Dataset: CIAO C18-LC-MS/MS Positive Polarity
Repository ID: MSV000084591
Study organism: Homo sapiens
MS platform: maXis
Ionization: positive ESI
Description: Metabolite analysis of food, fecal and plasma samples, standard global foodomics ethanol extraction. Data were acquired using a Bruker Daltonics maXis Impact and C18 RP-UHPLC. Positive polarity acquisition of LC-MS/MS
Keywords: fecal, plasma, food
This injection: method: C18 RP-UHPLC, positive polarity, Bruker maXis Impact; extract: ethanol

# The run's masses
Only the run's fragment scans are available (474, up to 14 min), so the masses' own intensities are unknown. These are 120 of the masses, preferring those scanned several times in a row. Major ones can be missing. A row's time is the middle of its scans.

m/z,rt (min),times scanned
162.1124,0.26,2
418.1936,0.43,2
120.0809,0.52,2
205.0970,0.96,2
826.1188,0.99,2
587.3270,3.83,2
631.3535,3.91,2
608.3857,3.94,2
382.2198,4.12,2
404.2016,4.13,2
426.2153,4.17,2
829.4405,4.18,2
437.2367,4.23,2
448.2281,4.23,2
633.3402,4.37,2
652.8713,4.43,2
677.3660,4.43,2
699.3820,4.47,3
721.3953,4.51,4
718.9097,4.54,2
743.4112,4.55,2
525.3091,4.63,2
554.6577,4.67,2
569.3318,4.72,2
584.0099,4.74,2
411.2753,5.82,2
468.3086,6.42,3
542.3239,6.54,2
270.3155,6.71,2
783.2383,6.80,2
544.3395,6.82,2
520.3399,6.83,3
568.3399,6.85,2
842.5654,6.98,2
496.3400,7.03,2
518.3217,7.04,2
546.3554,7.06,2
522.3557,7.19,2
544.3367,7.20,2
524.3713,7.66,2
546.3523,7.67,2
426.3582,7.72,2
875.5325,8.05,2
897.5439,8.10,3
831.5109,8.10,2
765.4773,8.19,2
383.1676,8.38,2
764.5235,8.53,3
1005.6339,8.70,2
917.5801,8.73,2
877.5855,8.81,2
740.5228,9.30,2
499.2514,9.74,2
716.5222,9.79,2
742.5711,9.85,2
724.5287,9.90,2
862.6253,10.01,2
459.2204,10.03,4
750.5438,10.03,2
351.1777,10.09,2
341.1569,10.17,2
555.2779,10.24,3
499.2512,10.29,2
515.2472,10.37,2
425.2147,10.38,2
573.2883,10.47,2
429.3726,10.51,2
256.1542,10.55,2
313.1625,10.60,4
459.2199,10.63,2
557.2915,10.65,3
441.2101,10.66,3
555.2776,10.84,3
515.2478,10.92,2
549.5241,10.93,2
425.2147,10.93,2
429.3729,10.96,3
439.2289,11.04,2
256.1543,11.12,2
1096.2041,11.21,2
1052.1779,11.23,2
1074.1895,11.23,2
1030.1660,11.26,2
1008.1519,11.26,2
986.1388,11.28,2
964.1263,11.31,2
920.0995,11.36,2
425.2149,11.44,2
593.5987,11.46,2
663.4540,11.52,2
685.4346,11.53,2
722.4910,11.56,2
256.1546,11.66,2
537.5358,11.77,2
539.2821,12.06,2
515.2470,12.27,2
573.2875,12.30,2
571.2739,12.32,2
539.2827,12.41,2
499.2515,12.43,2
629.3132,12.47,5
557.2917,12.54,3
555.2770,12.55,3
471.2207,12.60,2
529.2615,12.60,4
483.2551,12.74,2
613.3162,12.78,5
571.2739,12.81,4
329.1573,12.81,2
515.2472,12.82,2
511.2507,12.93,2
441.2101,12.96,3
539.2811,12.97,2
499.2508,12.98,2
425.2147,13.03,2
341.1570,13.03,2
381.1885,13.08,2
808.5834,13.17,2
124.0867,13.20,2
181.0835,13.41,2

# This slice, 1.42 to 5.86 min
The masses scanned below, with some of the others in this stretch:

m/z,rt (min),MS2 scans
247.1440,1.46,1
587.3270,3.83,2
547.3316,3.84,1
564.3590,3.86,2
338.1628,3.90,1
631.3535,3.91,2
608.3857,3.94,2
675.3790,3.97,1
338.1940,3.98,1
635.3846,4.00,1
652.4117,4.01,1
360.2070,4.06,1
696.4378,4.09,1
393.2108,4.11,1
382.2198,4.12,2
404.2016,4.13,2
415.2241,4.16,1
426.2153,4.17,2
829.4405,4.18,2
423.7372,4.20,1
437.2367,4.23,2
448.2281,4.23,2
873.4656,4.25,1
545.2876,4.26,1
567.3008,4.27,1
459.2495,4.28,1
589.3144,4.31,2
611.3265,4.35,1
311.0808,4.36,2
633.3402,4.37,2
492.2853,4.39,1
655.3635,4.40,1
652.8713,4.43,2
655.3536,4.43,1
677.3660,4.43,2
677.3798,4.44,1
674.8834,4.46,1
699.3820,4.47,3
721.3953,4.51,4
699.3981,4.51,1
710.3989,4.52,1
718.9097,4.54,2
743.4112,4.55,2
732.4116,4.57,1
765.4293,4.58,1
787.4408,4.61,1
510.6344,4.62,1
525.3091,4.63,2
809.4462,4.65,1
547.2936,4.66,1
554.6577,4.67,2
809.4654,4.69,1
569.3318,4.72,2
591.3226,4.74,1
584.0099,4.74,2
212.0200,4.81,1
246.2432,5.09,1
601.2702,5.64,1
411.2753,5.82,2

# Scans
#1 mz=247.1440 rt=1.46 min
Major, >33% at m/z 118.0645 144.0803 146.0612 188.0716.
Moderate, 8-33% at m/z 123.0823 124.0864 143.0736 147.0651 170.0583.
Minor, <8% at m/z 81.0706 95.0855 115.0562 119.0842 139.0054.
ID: Tentative composition C14H19N2O2+. The call may need more than this one scan.
Annotated peaks:
- 81.0706 = C6H9+
- 95.0855 = C7H11+
- 118.0645 = C8H8N+
- 143.0736 = C10H9N+•
- 144.0803 = C10H10N+
- 146.0612 = C9H8NO+
- 188.0716 = C11H10NO2+ (C3H9N lost)

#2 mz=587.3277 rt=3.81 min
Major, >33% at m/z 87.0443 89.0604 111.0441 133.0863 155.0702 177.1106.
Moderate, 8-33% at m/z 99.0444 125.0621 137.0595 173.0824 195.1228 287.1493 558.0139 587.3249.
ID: Tentative composition C26H51O14+.
Annotated peaks:
- 87.0443 = C4H7O2+
- 89.0604 = C4H9O2+
- 99.0444 = C5H7O2+
- 111.0441 = C6H7O2+
- 133.0863 = C6H13O3+
- 155.0702 = C8H11O3+
- 195.1228 = C8H19O5+
- 287.1493 = C14H23O6+
- 587.3249 = precursor

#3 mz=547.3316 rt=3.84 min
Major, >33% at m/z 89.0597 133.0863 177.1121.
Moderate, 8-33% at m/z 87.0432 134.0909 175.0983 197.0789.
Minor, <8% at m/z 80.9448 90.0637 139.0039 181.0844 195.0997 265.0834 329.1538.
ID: Tentative composition C24H51O13+. This ion alone may not settle the call.
Annotated peaks:
- 89.0597 = C4H9O2+
- 133.0863 = C6H13O3+
- 177.1121 = C8H17O4+

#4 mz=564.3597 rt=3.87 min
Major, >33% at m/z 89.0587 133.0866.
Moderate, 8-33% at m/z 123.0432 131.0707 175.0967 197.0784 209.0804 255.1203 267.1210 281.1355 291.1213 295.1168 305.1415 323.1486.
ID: The ion is C24H54NO13+. A better scan would help confirm this.

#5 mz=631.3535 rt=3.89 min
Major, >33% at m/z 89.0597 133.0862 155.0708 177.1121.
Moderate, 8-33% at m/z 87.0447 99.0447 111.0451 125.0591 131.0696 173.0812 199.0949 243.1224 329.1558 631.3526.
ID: Ion C28H55O15+, likely [M+H]+ of C28H54O15; structure open.
Ranked candidates for C28H54O15 [M+H]+:
- OCCOCCOCCOCCOCCOCCOC1COC2C(OCCOCCOCCOCCOCCO)COC12 (in silico) (5%)
- O=C(O)CCCCC(=O)OCCOCCOCCOCCOCCOCCOCCOCCOCCOCCOCCO (4%)
- O=C(CCCCC(=O)OCCOCCOCCOCCOCCOCCO)OCCOCCOCCOCCOCCO (in silico) (3%)
- something else (88%)
Annotated peaks:
- 87.0447 = C4H7O2+
- 89.0597 = C4H9O2+
- 99.0447 = C5H7O2+
- 111.0451 = C6H7O2+
- 125.0591 = C7H9O2+
- 131.0696 = C6H11O3+
- 133.0862 = C6H13O3+
- 155.0708 = C8H11O3+
- 173.0812 = C8H13O4+
- 177.1121 = C8H17O4+
- 243.1224 = C12H19O5+
- 631.3526 = precursor

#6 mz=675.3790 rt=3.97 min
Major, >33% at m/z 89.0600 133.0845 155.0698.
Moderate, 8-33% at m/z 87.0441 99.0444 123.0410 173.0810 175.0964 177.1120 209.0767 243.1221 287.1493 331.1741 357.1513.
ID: Tentative composition C30H59O16+. A better scan would help confirm this.
Ranked candidates for C30H58O16 [M+H]+:
- O=C(O)CCCCC(=O)OCCOCCOCCOCCOCCOCCOCCOCCOCCOCCOCCOCCO (11%)
- COC(=O)CCOCCOCCOCCOCCOCCOCCOCCOCCOCCOCCOCCOCCC(=O)OC (3%)
- something else (86%)
Annotated peaks:
- 87.0441 = C4H7O2+
- 89.0600 = C4H9O2+
- 99.0444 = C5H7O2+
- 155.0698 = C8H11O3+
- 173.0810 = C8H13O4+
- 175.0964 = C8H15O4+
- 177.1120 = C8H17O4+
- 287.1493 = C14H23O6+

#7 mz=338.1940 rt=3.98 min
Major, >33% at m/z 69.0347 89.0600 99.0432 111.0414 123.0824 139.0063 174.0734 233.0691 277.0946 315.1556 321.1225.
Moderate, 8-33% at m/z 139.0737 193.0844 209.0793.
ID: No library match. No confident formula. By mass alone: 89.0600 C4H9O2+. Often a marker: 89.0600 (polyethylene glycol unit); isomers are possible.

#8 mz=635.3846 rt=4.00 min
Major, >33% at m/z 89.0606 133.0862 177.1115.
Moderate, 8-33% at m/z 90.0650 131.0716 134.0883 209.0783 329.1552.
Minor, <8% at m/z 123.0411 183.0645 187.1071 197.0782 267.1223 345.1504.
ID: Tentatively HO-PEG14-OH, OCCOCCOCCOCCOCCOCCOCCOCCOCCOCCOCCOCCOCCOCCO (C28H58O15, [M+H]+). Likely class: Organooxygen compounds.
Ranked candidates for C28H58O15 [M+H]+:
- HO-PEG14-OH, OCCOCCOCCOCCOCCOCCOCCOCCOCCOCCOCCOCCOCCOCCO (64%)
- something else (36%)
Annotated peaks:
- 89.0606 = C4H9O2+
- 133.0862 = C6H13O3+
- 267.1223 = C14H19O5+
- 329.1552 = C23H21O2+

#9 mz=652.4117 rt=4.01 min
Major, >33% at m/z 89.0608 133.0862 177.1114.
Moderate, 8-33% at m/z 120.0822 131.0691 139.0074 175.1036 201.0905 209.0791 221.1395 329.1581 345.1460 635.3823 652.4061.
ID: Appears at about the same time as scan 8, and the two masses fit one molecule, C28H58O15, as [M+H]+ there and [M+NH4]+ here. Tentatively HO-PEG14-OH, OCCOCCOCCOCCOCCOCCOCCOCCOCCOCCOCCOCCOCCOCCO (C28H58O15, [M+NH4]+). A better scan would help confirm this.
Ranked candidates for C28H58O15 [M+NH4]+:
- HO-PEG14-OH, OCCOCCOCCOCCOCCOCCOCCOCCOCCOCCOCCOCCOCCOCCO (65%)
- something else (35%)
Annotated peaks:
- 89.0608 = C4H9O2+
- 133.0862 = C6H13O3+
- 201.0905 = C13H13O2+
- 221.1395 = C10H21O5+
- 652.4061 = precursor

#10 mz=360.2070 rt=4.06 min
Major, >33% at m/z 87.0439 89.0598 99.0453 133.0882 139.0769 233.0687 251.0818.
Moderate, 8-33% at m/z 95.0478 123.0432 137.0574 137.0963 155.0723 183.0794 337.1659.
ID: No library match. No confident formula. By mass alone: 137.0963 C9H13O+, 89.0598 C4H9O2+, 87.0439 C4H7O2+. Often a marker: 89.0598 (polyethylene glycol unit); isomers are possible.

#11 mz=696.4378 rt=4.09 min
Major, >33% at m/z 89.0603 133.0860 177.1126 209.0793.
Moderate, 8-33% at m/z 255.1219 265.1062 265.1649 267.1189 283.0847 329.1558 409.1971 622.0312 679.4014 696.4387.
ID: Likely HO-PEG15-OH, OCCOCCOCCOCCOCCOCCOCCOCCOCCOCCOCCOCCOCCOCCOCCO (C30H62O16, [M+NH4]+). Likely class: Organooxygen compounds.
Ranked candidates for C30H62O16 [M+NH4]+:
- HO-PEG15-OH, OCCOCCOCCOCCOCCOCCOCCOCCOCCOCCOCCOCCOCCOCCOCCO (73%)
- something else (27%)
Annotated peaks:
- 89.0603 = C4H9O2+ (*CCOCCO)
- 133.0860 = C6H13O3+ (*CCOCCOCCO)
- 177.1126 = C8H17O4+ (*CCOCCOCCOCCO)
- 265.1649 = C12H25O6+ (*CCOCCOCCOCCOCCOCCO)
- 283.0847 = C16H13NO4+•
- 696.4387 = precursor

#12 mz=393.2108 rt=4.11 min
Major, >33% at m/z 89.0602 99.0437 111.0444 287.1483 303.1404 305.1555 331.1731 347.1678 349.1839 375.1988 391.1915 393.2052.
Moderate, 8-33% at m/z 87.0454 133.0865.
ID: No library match. No confident formula. By mass alone: 133.0865 C6H13O3+, 111.0444 C6H7O2+, 89.0602 C4H9O2+. Often a marker: 133.0865 (polyethylene glycol unit), 89.0602 (polyethylene glycol unit); isomers are possible.

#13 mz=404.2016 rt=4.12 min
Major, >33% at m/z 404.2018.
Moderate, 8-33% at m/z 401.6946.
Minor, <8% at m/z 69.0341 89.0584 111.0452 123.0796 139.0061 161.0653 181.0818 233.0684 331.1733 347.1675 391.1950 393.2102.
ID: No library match. No confident formula.

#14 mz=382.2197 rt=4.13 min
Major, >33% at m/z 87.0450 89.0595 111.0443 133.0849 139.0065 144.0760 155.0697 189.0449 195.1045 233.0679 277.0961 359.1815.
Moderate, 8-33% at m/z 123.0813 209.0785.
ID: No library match. No confident formula. By mass alone: 111.0443 C6H7O2+, 89.0595 C4H9O2+. Often a marker: 89.0595 (polyethylene glycol unit); isomers are possible.

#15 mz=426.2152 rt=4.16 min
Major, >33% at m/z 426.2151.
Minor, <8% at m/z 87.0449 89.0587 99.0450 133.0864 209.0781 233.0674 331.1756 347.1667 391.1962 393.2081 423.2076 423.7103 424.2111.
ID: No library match. No confident formula. By mass alone: 133.0864 C6H13O3+. Often a marker: 133.0864 (polyethylene glycol unit); isomers are possible.

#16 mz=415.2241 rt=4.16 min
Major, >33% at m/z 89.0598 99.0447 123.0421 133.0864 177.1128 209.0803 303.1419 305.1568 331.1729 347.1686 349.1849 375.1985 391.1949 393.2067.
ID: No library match. No confident formula. By mass alone: 133.0864 C6H13O3+, 99.0447 C5H7O2+, 89.0598 C4H9O2+. Often a marker: 133.0864 (polyethylene glycol unit), 89.0598 (polyethylene glycol unit); isomers are possible.

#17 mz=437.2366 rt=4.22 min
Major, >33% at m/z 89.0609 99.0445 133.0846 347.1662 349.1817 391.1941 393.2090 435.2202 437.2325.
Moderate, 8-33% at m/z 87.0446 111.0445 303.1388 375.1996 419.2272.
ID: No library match. No confident formula. Mass differences fit H2O to 419.2272. By mass alone: 111.0445 C6H7O2+, 99.0445 C5H7O2+, 87.0446 C4H7O2+.

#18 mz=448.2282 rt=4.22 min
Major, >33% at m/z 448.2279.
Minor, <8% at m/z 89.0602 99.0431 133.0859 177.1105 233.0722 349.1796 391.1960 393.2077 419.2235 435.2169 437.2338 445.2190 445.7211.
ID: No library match. No confident formula. By mass alone: 133.0859 C6H13O3+, 89.0602 C4H9O2+. Often a marker: 133.0859 (polyethylene glycol unit), 89.0602 (polyethylene glycol unit); isomers are possible.

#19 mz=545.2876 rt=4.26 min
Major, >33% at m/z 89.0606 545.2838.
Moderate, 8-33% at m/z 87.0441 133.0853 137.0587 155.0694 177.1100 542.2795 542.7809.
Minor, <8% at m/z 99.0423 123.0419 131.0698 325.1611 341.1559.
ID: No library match. No confident formula. By mass alone: 87.0441 C4H7O2+.

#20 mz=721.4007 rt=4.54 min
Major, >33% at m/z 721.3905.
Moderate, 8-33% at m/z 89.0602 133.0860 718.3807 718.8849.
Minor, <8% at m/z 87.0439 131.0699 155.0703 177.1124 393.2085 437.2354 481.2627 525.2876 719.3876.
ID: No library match. No confident formula. By mass alone: 155.0703 C8H11O3+, 133.0860 C6H13O3+, 89.0602 C4H9O2+, 87.0439 C4H7O2+. Often a marker: 133.0860 (polyethylene glycol unit), 89.0602 (polyethylene glycol unit); isomers are possible.

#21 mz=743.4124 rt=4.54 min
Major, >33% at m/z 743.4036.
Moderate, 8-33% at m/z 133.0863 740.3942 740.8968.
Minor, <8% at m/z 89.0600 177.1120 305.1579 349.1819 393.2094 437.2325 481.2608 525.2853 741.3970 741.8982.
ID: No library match. No confident formula. By mass alone: 133.0863 C6H13O3+, 89.0600 C4H9O2+. Often a marker: 133.0863 (polyethylene glycol unit), 89.0600 (polyethylene glycol unit); isomers are possible.

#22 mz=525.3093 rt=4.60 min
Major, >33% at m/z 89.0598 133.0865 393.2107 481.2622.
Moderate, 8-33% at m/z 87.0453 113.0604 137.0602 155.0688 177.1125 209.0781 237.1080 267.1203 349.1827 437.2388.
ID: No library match. No confident formula. By mass alone: 133.0865 C6H13O3+, 113.0604 C6H9O2+, 89.0598 C4H9O2+. Often a marker: 133.0865 (polyethylene glycol unit), 89.0598 (polyethylene glycol unit); isomers are possible.

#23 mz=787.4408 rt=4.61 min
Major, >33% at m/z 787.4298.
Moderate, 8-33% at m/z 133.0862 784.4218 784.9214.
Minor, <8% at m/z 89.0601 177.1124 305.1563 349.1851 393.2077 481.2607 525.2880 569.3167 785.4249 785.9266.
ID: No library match. No confident formula. By mass alone: 133.0862 C6H13O3+, 89.0601 C4H9O2+. Often a marker: 133.0862 (polyethylene glycol unit), 89.0601 (polyethylene glycol unit); isomers are possible.

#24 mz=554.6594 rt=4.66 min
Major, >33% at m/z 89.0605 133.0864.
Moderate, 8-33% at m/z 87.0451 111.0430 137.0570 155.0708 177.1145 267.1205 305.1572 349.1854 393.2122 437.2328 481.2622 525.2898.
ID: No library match. No confident formula. By mass alone: 155.0708 C8H11O3+, 133.0864 C6H13O3+. Often a marker: 133.0864 (polyethylene glycol unit); isomers are possible.

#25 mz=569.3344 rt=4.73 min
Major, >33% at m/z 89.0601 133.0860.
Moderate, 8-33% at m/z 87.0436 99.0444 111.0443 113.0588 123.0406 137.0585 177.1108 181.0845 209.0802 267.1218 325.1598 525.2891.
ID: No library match. No confident formula. By mass alone: 133.0860 C6H13O3+, 111.0443 C6H7O2+, 99.0444 C5H7O2+, 89.0601 C4H9O2+. Often a marker: 133.0860 (polyethylene glycol unit), 89.0601 (polyethylene glycol unit); isomers are possible.

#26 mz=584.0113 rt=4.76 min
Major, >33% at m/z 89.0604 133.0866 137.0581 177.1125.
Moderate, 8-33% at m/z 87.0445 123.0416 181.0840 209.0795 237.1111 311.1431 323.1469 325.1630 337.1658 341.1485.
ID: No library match. No confident formula. By mass alone: 133.0866 C6H13O3+, 89.0604 C4H9O2+, 87.0445 C4H7O2+. Often a marker: 133.0866 (polyethylene glycol unit), 89.0604 (polyethylene glycol unit); isomers are possible.

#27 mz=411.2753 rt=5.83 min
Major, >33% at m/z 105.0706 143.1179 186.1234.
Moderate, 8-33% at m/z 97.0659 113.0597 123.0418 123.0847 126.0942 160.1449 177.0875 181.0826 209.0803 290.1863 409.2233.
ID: Ion C24H35N4O2+, likely [M+H]+ of C24H34N4O2; structure open. A better scan would help confirm this.
Ranked candidates for C24H34N4O2 [M+H]+:
- CC(NC(=O)NCCCCCCNC(=O)NC(C)c1ccccc1)c1ccccc1 (28%)
- Cc1ccc(CNC(=O)NCCCCCCNC(=O)NCc2ccc(C)cc2)cc1 (8%)
- something else (64%)
Annotated peaks:
- 97.0659 = C6H9O+
- 105.0706 = C8H9+
- 113.0597 = C6H9O2+
- 143.1179 = C7H15N2O+
- 160.1449 = C7H18N3O+
- 186.1234 = C8H16N3O2+
- 290.1863 = C16H24N3O2+

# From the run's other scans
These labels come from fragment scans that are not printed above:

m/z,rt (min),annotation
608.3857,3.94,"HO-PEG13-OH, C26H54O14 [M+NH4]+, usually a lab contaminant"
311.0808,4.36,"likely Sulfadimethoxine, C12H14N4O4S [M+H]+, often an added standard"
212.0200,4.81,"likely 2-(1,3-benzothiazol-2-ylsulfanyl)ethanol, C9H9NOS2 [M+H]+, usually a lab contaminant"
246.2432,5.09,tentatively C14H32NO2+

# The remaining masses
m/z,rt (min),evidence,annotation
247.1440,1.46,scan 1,tentatively C14H19N2O2+
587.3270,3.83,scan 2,tentatively C26H51O14+
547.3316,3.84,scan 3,tentatively C24H51O13+
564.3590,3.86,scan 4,probably C24H54NO13+
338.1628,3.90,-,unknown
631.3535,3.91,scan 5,probably C28H54O15 [M+H]+
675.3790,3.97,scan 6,tentatively C30H59O16+
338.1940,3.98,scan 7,unknown
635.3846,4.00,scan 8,"tentatively HO-PEG14-OH, C28H58O15 [M+H]+, usually a lab contaminant"
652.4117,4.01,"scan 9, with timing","probably [M+NH4]+ of the molecule that gives 635.3846 (tentatively HO-PEG14-OH), usually a lab contaminant"
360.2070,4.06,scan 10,unknown
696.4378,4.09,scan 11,"likely HO-PEG15-OH, C30H62O16 [M+NH4]+, usually a lab contaminant"
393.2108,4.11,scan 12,unknown
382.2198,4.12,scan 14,unknown
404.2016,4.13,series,"likely a PEG-type polymer or detergent, one of a series with steps of C2H4O"
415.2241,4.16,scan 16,unknown
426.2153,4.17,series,"likely a PEG-type polymer or detergent, one of a series with steps of C2H4O"
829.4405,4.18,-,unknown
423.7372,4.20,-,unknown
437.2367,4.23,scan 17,unknown
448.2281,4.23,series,"likely a PEG-type polymer or detergent, one of a series with steps of C2H4O"
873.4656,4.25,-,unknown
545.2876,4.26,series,"likely a PEG-type polymer or detergent, one of a series with steps of C2H4O"
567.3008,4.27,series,"likely a PEG-type polymer or detergent, one of a series with steps of C2H4O"
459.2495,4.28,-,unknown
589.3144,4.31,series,"likely a PEG-type polymer or detergent, one of a series with steps of C2H4O"
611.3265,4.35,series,"likely a PEG-type polymer or detergent, one of a series with steps of C2H4O"
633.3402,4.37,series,"likely a PEG-type polymer or detergent, one of a series with steps of C2H4O"
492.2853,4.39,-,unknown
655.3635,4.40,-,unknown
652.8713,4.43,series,"likely a PEG-type polymer or detergent, one of a series with steps of C2H4O"
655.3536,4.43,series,"likely a PEG-type polymer or detergent, one of a series with steps of C2H4O"
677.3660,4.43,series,"likely a PEG-type polymer or detergent, one of a series with steps of C2H4O"
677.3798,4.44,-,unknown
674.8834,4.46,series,"likely a PEG-type polymer or detergent, one of a series with steps of C2H4O"
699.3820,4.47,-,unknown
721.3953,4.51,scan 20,unknown
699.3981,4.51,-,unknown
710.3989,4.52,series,"likely a PEG-type polymer or detergent, one of a series with steps of C2H4O"
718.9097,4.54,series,"likely a PEG-type polymer or detergent, one of a series with steps of C2H4O"
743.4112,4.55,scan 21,unknown
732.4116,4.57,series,"likely a PEG-type polymer or detergent, one of a series with steps of C2H4O"
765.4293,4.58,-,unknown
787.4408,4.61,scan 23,unknown
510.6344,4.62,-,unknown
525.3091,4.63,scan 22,unknown
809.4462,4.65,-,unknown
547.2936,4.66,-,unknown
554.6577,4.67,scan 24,unknown
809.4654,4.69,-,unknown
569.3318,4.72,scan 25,unknown
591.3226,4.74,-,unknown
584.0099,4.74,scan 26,unknown
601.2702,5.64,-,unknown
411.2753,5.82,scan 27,probably C24H34N4O2 [M+H]+

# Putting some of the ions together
- At 4.00 min, 2 masses probably come from one molecule, tentatively HO-PEG14-OH (C28H58O15), usually a lab contaminant: 635.3846 [M+H]+ and 652.4117 [M+NH4]+.